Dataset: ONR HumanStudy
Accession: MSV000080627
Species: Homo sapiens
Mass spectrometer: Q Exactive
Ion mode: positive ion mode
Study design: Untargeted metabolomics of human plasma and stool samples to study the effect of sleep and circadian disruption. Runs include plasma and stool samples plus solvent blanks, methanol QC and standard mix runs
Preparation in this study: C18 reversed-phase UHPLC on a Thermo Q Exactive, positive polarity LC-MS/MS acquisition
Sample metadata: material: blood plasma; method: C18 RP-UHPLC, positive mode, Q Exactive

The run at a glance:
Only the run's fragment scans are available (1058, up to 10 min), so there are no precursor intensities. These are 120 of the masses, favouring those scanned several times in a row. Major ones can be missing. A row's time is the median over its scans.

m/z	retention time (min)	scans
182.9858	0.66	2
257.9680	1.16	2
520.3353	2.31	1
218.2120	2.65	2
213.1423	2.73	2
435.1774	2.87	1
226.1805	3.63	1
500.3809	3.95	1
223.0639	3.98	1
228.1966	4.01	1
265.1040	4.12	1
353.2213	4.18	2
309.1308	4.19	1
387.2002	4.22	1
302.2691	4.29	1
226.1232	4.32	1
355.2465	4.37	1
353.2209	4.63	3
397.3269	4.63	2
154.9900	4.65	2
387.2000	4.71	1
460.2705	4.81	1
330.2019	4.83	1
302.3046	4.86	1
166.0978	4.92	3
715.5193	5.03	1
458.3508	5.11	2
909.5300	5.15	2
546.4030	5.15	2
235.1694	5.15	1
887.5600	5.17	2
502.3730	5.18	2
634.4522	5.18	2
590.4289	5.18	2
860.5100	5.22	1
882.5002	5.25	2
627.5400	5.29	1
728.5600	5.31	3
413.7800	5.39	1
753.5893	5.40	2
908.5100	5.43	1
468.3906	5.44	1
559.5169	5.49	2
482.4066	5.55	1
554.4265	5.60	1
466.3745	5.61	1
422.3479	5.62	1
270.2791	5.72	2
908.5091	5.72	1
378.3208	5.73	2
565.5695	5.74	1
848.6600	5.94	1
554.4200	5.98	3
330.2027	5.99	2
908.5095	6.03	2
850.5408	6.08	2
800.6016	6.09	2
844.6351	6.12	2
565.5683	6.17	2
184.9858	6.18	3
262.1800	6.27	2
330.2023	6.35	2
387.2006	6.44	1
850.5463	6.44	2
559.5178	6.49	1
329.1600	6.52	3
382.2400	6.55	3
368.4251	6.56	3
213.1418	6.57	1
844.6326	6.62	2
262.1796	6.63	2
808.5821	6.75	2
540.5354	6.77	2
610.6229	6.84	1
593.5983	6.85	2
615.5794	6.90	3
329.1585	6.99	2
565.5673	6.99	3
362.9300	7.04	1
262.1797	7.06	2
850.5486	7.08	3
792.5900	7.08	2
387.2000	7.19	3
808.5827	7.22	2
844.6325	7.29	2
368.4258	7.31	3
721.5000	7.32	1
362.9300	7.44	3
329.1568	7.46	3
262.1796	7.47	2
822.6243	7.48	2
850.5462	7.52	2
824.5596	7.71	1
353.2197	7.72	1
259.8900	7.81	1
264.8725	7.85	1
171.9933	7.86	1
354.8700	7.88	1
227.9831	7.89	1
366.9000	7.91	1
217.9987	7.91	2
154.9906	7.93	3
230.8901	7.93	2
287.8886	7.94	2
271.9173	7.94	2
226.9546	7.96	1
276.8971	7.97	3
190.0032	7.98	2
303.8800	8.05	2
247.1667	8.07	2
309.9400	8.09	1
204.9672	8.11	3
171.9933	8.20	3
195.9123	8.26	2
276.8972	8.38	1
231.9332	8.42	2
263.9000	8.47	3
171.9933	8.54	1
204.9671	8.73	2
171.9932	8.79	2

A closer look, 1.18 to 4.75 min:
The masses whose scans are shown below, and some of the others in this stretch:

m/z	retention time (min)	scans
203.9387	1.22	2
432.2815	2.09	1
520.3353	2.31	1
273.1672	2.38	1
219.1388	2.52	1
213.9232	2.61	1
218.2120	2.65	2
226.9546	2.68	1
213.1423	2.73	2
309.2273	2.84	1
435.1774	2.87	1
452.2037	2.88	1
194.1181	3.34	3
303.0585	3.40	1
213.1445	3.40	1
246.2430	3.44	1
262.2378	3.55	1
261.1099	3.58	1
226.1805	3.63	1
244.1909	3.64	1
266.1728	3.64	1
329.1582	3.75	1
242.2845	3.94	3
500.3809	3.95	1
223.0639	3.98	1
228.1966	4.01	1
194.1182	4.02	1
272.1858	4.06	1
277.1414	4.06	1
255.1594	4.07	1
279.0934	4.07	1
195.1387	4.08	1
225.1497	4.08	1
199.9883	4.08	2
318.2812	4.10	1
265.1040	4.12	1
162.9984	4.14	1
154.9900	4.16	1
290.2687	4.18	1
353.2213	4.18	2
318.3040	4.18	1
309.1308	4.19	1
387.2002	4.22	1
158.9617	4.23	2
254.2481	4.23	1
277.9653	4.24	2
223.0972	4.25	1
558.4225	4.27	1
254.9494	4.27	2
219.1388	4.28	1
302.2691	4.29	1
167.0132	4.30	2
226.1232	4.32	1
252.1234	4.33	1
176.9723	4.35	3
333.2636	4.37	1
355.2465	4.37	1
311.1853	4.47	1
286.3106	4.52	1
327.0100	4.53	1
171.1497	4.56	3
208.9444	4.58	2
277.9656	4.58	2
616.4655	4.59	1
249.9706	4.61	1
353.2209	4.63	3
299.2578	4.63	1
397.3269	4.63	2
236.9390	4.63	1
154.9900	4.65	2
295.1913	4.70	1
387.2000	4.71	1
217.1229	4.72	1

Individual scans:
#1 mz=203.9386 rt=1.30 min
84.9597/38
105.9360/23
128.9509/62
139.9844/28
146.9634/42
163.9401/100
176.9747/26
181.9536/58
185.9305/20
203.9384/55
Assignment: Reads as inorganic or metal-containing ion.

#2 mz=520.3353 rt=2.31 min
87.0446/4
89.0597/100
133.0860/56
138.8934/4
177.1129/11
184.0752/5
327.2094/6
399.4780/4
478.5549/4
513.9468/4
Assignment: Level 3: C22H46O12 | [M+NH4]+ | undecaethylene glycol or isomer | C(COCCOCCOCCOCCOCCOCCOCCO)OCCOCCOCCO. Class: Organooxygen compounds.
Peaks: 87.0446 = C4H7O2+; 89.0597 = C4H9O2+; 133.0860 = C6H13O3+; 177.1129 = C8H17O4+

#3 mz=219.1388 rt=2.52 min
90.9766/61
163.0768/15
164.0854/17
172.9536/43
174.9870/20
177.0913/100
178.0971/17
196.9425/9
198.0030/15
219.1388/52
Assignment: Tentative composition C14H19O2+. This spectrum alone may not be enough to confirm it.

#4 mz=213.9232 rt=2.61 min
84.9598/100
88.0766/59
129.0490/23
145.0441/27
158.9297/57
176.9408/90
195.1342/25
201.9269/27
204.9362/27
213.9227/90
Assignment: Reads as inorganic or metal-containing ion.

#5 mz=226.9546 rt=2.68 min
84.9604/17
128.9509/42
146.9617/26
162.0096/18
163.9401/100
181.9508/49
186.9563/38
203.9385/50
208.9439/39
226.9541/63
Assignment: Reads as salt cluster ion.

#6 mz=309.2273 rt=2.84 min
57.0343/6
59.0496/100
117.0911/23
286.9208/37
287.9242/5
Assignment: Ion C15H33O6+, likely [M+H]+ of C15H32O6; structure open. Class: Organooxygen compounds.
Peaks: 57.0343 = C3H5O+; 59.0496 = C3H7O+; 117.0911 = C6H13O2+ (C9H20O4 lost)
Chance of each structure for C15H32O6 [M+H]+: PPG (5), CC(O)COC(C)COC(C)COC(C)COC(C)CO 0.28; CC(O)COCC(C)OC(C)COCC(C)OC(C)CO 0.08; CC(O)COC(C)COCC(C)OCC(C)OCC(C)O 0.04; OCCCOCCCOCCCOCCCOCCCO 0.03; something else 0.57

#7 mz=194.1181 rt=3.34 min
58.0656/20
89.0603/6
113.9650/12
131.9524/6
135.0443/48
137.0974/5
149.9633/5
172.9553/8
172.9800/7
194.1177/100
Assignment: Ion C11H16NO2+, likely [M+H]+ of C11H15NO2; structure open.
Peaks: 58.0656 = C3H8N+ (C8H8O2 lost); 135.0443 = C8H7O2+ (C3H9N lost); 194.1177 = precursor

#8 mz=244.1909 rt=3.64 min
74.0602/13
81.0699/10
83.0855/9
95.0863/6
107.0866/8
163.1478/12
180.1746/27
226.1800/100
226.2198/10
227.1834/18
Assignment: Ion C13H26NO3+, likely [M+H]+ of C13H25NO3; structure open.
Peaks: 74.0602 = C3H8NO+ (C10H18O2 lost); 81.0699 = C6H9+ (C7H17NO3 lost); 83.0855 = C6H11+ (C7H15NO3 lost); 95.0863 = C7H11+ (C6H15NO3 lost); 107.0866 = C8H11+; 163.1478 = C12H19+; 180.1746 = C12H22N+ (CH2O2 + H2O lost); 226.1800 = C13H24NO2+ (H2O lost)

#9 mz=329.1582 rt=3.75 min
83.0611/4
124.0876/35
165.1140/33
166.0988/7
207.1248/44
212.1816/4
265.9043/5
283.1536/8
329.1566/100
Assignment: Mass differences fit CH2O2 to 283.1536.

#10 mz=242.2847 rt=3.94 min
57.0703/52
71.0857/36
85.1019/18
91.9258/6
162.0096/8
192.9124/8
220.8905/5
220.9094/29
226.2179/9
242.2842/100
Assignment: Composition C16H36N+; not identified further. Class: Organonitrogen compounds.
Peaks: 57.0703 = C4H9+ (C12H27N lost); 71.0857 = C5H11+ (C11H25N lost); 85.1019 = C6H13+ (C10H23N lost); 242.2842 = precursor

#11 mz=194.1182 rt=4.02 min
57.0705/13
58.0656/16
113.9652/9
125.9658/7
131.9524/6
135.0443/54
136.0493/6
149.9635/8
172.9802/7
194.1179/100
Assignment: Ion C11H16NO2+, likely [M+H]+ of C11H15NO2; structure open.
Peaks: 57.0705 = C4H9+ (C7H7NO2 lost); 58.0656 = C3H8N+ (C8H8O2 lost); 135.0443 = C8H7O2+ (C3H9N lost); 194.1179 = precursor

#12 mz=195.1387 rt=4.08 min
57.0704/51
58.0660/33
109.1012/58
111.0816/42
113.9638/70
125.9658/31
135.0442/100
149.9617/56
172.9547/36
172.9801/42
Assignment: Ion C12H19O2+, likely [M+H]+ of C12H18O2; structure open.

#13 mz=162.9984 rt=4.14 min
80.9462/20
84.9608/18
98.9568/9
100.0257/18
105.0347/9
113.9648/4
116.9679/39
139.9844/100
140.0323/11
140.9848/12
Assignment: Reads as inorganic or metal-containing ion.

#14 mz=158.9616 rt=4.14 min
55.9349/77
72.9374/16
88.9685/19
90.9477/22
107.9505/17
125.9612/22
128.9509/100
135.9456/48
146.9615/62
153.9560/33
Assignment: Reads as salt cluster ion.

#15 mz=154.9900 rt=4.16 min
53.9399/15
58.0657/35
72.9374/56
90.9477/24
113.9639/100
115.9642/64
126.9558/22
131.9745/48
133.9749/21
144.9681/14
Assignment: Reads as inorganic or metal-containing ion.

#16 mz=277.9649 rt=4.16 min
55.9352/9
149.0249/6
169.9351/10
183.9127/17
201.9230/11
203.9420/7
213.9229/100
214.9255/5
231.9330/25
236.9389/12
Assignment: Reads as inorganic or metal-containing ion.

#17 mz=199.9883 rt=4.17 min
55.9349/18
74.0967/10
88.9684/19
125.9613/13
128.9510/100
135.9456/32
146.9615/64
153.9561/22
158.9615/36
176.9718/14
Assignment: Reads as inorganic or metal-containing ion.

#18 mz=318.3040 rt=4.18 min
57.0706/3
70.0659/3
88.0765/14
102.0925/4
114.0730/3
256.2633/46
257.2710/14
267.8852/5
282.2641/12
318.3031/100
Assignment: Unassigned.

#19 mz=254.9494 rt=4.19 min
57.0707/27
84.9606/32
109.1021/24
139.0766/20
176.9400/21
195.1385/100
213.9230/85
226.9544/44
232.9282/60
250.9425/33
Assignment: Reads as inorganic or metal-containing ion.

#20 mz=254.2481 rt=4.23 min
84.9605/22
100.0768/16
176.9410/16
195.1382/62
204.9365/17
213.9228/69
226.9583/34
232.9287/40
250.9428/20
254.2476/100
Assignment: Not annotated.

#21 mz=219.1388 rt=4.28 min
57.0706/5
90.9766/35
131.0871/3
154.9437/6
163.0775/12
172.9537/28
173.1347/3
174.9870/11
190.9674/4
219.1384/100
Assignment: Mass differences fit C4H8 to 163.0775.

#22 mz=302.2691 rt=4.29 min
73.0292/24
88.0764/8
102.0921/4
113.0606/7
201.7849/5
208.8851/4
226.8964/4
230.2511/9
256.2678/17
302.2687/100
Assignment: Tentative composition C17H36NO3+.

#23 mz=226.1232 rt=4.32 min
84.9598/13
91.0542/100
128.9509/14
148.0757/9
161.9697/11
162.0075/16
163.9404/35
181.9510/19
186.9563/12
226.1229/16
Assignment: Tentative composition C15H16NO+. Some main peaks are unassigned, so the spectrum may be mixed.

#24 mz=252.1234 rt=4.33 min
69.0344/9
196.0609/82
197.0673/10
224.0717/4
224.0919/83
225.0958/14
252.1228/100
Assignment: [M+H]+ of C13H17NO4, probably CCOC(=O)c1cc(C(=O)OCC)c(C)nc1C. Class: Pyridines and derivatives.
Peaks: 69.0344 = C4H5O+ (C9H13NO3 lost); 196.0609 = C9H10NO4+ (C4H8 lost); 197.0673 = C9H11NO4+•; 224.0919 = C11H14NO4+ (C2H4 lost); 252.1228 = precursor
Chance of each structure for C13H17NO4 [M+H]+: CCOC(=O)c1cc(C(=O)OCC)c(C)nc1C 0.71; diethyl 2-ethylpyridine-3,5-dicarboxylate, CCOC(=O)c1cnc(CC)c(C(=O)OCC)c1 0.08; something else 0.21

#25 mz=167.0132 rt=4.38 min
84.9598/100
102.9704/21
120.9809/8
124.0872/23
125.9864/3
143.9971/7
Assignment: Likely calcium adduct ion: CaC5H7N2O2+.

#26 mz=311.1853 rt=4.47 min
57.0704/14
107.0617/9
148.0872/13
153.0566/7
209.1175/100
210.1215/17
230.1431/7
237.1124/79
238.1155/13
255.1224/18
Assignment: Tentative composition C17H27O5+.
Peaks: 57.0704 = C4H9+; 209.1175 = C12H17O3+ (C5H10O2 lost); 237.1124 = C13H17O4+ (C4H10O lost); 255.1224 = C13H19O5+ (C4H8 lost)

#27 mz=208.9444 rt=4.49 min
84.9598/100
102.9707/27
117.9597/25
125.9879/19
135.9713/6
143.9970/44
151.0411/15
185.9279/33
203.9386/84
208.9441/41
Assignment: Reads as inorganic or metal-containing ion.

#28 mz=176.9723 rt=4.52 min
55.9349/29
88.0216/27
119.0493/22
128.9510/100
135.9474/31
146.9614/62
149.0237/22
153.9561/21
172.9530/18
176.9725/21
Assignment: Reads as inorganic or metal-containing ion.

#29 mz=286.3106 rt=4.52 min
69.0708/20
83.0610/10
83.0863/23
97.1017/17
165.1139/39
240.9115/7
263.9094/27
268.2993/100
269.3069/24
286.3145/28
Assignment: Likely the lipid SPB 18:0;O (C18H39NO, [M+H]+).
Peaks: 69.0708 = C5H9+; 83.0863 = C6H11+; 97.1017 = C7H13+; 268.2993 = C18H38N+ (H2O lost)

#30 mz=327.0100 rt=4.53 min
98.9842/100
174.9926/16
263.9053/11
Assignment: Tentative composition C9H19Cl3O4P+.
Chance of each structure for C9H18Cl3O4P [M+H]+: Tris(2-chloropropyl) phosphate, CC(Cl)COP(=O)(OCC(C)Cl)OCC(C)Cl 0.38; Tris(1-chloro-2-propyl)phosphate, CC(CCl)OP(=O)(OC(C)CCl)OC(C)CCl 0.17; bis(1-chloropropan-2-yl) 2-chloropropyl phosphate, CC(Cl)COP(=O)(OC(C)CCl)OC(C)CCl 0.06; 1-chloropropan-2-yl bis(2-chloropropyl) phosphate, CC(Cl)COP(=O)(OCC(C)Cl)OC(C)CCl 0.04; Tris(3-chloropropyl) phosphate, O=P(OCCCCl)(OCCCCl)OCCCCl 0.04; something else 0.31

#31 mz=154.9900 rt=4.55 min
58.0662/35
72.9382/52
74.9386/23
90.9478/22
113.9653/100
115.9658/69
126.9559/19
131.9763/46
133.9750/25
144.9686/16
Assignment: Reads as inorganic or metal-containing ion.

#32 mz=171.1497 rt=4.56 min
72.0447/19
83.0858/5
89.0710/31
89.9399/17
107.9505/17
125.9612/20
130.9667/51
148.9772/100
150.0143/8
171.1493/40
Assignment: Tentative composition C9H19N2O+. Some main peaks are unassigned, so the spectrum may be mixed.

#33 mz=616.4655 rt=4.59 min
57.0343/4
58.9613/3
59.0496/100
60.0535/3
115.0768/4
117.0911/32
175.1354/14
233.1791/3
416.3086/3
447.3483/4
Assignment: [M+NH4]+ of C30H62O11, probably PPG (10), CC(O)COC(C)COC(C)COC(C)COC(C)COC(C)COC(C)COC(C)COC(C)COC(C)CO.
Peaks: 59.0496 = C3H7O+; 117.0911 = C6H13O2+; 175.1354 = C12H17N+•
Chance of each structure for C30H62O11 [M+NH4]+: PPG (10), CC(O)COC(C)COC(C)COC(C)COC(C)COC(C)COC(C)COC(C)COC(C)COC(C)CO 0.81; CC(O)COC(C)COC(C)COC(C)COC(C)COCC(C)OCC(C)OCC(C)OCC(C)OCC(C)O 0.06; something else 0.13

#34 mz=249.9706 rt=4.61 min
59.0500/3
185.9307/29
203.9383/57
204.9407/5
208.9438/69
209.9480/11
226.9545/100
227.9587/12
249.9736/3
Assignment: Reads as inorganic or metal-containing ion.

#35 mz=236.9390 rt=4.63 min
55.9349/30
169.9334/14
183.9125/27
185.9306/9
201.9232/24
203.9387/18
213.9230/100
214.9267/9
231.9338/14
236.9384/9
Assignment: Reads as inorganic or metal-containing ion.

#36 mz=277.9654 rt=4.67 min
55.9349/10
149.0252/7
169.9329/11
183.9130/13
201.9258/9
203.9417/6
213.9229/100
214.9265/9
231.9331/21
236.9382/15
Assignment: Reads as inorganic or metal-containing ion.

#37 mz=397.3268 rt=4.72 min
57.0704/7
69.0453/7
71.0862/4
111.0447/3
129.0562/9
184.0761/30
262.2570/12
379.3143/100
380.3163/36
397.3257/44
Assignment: Unassigned.

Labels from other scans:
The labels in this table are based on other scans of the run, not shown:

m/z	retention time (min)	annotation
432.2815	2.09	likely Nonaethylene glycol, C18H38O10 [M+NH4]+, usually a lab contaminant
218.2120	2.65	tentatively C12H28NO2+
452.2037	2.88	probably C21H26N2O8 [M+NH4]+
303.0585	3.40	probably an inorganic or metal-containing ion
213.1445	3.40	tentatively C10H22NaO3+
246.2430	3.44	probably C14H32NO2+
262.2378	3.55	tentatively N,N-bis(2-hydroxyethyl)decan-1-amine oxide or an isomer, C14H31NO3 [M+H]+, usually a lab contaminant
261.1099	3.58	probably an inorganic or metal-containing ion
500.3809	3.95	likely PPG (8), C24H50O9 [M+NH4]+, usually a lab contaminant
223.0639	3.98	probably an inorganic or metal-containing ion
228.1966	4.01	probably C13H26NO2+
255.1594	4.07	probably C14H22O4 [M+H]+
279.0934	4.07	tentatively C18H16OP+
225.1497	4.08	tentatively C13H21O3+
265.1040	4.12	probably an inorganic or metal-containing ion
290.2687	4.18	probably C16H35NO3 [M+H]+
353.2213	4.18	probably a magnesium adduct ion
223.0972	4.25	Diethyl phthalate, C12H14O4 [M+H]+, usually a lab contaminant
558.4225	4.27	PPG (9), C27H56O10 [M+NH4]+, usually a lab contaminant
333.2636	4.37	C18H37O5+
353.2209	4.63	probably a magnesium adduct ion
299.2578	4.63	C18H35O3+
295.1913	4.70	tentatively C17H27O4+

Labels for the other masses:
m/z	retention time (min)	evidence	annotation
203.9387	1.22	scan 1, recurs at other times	probably an inorganic or metal-containing ion (perhaps background, or a peak's tail)
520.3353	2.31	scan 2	tentatively undecaethylene glycol or an isomer, C22H46O12 [M+NH4]+, usually a lab contaminant
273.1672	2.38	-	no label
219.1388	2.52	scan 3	tentatively C14H19O2+
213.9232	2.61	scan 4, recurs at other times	probably an inorganic or metal-containing ion (perhaps background, or a peak's tail)
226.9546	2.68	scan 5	probably a salt cluster ion
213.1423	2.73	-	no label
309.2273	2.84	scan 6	probably C15H32O6 [M+H]+
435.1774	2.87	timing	probably [M+H]+ of the molecule that gives 452.2037 (C21H26N2O8)
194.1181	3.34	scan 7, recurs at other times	probably C11H15NO2 [M+H]+ (perhaps background, or a peak's tail)
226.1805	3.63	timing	probably [M+H-H2O]+ of the molecule that gives 244.1909 (C13H25NO3)
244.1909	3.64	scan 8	probably C13H25NO3 [M+H]+
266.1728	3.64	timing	probably [M+Na]+ of the molecule that gives 244.1909 (C13H25NO3)
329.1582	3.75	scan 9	no label
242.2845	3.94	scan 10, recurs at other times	C16H36N+ (perhaps background, or a peak's tail)
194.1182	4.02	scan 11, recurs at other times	probably C11H15NO2 [M+H]+ (perhaps background, or a peak's tail)
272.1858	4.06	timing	probably [M+NH4]+ of the molecule that gives 255.1594 (C14H22O4)
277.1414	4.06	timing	probably [M+Na]+ of the molecule that gives 255.1594 (C14H22O4)
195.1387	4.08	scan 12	probably C12H18O2 [M+H]+
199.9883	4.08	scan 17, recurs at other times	probably an inorganic or metal-containing ion (perhaps background, or a peak's tail)
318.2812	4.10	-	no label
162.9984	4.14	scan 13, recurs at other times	probably an inorganic or metal-containing ion (perhaps background, or a peak's tail)
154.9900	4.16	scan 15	probably an inorganic or metal-containing ion
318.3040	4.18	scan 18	no label
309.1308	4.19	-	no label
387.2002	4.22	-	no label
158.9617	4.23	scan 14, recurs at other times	probably a salt cluster ion (perhaps background, or a peak's tail)
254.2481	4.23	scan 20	no label
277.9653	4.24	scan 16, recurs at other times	probably an inorganic or metal-containing ion (perhaps background, or a peak's tail)
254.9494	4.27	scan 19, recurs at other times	probably an inorganic or metal-containing ion (perhaps background, or a peak's tail)
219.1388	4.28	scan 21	no label
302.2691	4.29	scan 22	tentatively C17H36NO3+
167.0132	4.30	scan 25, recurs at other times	probably a calcium adduct ion (perhaps background, or a peak's tail)
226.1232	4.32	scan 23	tentatively C15H16NO+ (the spectrum may be mixed)
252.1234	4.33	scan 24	likely CCOC(=O)c1cc(C(=O)OCC)c(C)nc1C, C13H17NO4 [M+H]+
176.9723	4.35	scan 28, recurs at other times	probably an inorganic or metal-containing ion (perhaps background, or a peak's tail)
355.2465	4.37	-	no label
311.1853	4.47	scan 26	tentatively C17H27O5+
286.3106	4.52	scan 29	likely SPB 18:0;O, C18H39NO [M+H]+
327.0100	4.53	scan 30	tentatively C9H19Cl3O4P+
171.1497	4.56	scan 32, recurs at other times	tentatively C9H19N2O+ (the spectrum may be mixed) (perhaps background, or a peak's tail)
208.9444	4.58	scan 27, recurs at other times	probably an inorganic or metal-containing ion (perhaps background, or a peak's tail)
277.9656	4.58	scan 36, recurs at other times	probably an inorganic or metal-containing ion (perhaps background, or a peak's tail)
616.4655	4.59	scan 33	likely PPG (10), C30H62O11 [M+NH4]+, usually a lab contaminant
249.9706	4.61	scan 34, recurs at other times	probably an inorganic or metal-containing ion (perhaps background, or a peak's tail)
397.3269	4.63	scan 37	no label
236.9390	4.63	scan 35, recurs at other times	probably an inorganic or metal-containing ion (perhaps background, or a peak's tail)
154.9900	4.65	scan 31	probably an inorganic or metal-containing ion
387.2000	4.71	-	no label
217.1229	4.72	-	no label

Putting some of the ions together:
- At 2.88 min, 2 masses probably come from one molecule, C21H26N2O8: 452.2037 [M+NH4]+ and 435.1774 [M+H]+.
- At 3.64 min, 3 masses probably come from one molecule, C13H25NO3: 244.1909 [M+H]+, 266.1728 [M+Na]+ and 226.1805 [M+H-H2O]+.
- At 4.07 min, 3 masses probably come from one molecule, C14H22O4: 255.1594 [M+H]+, 277.1414 [M+Na]+ and 272.1858 [M+NH4]+.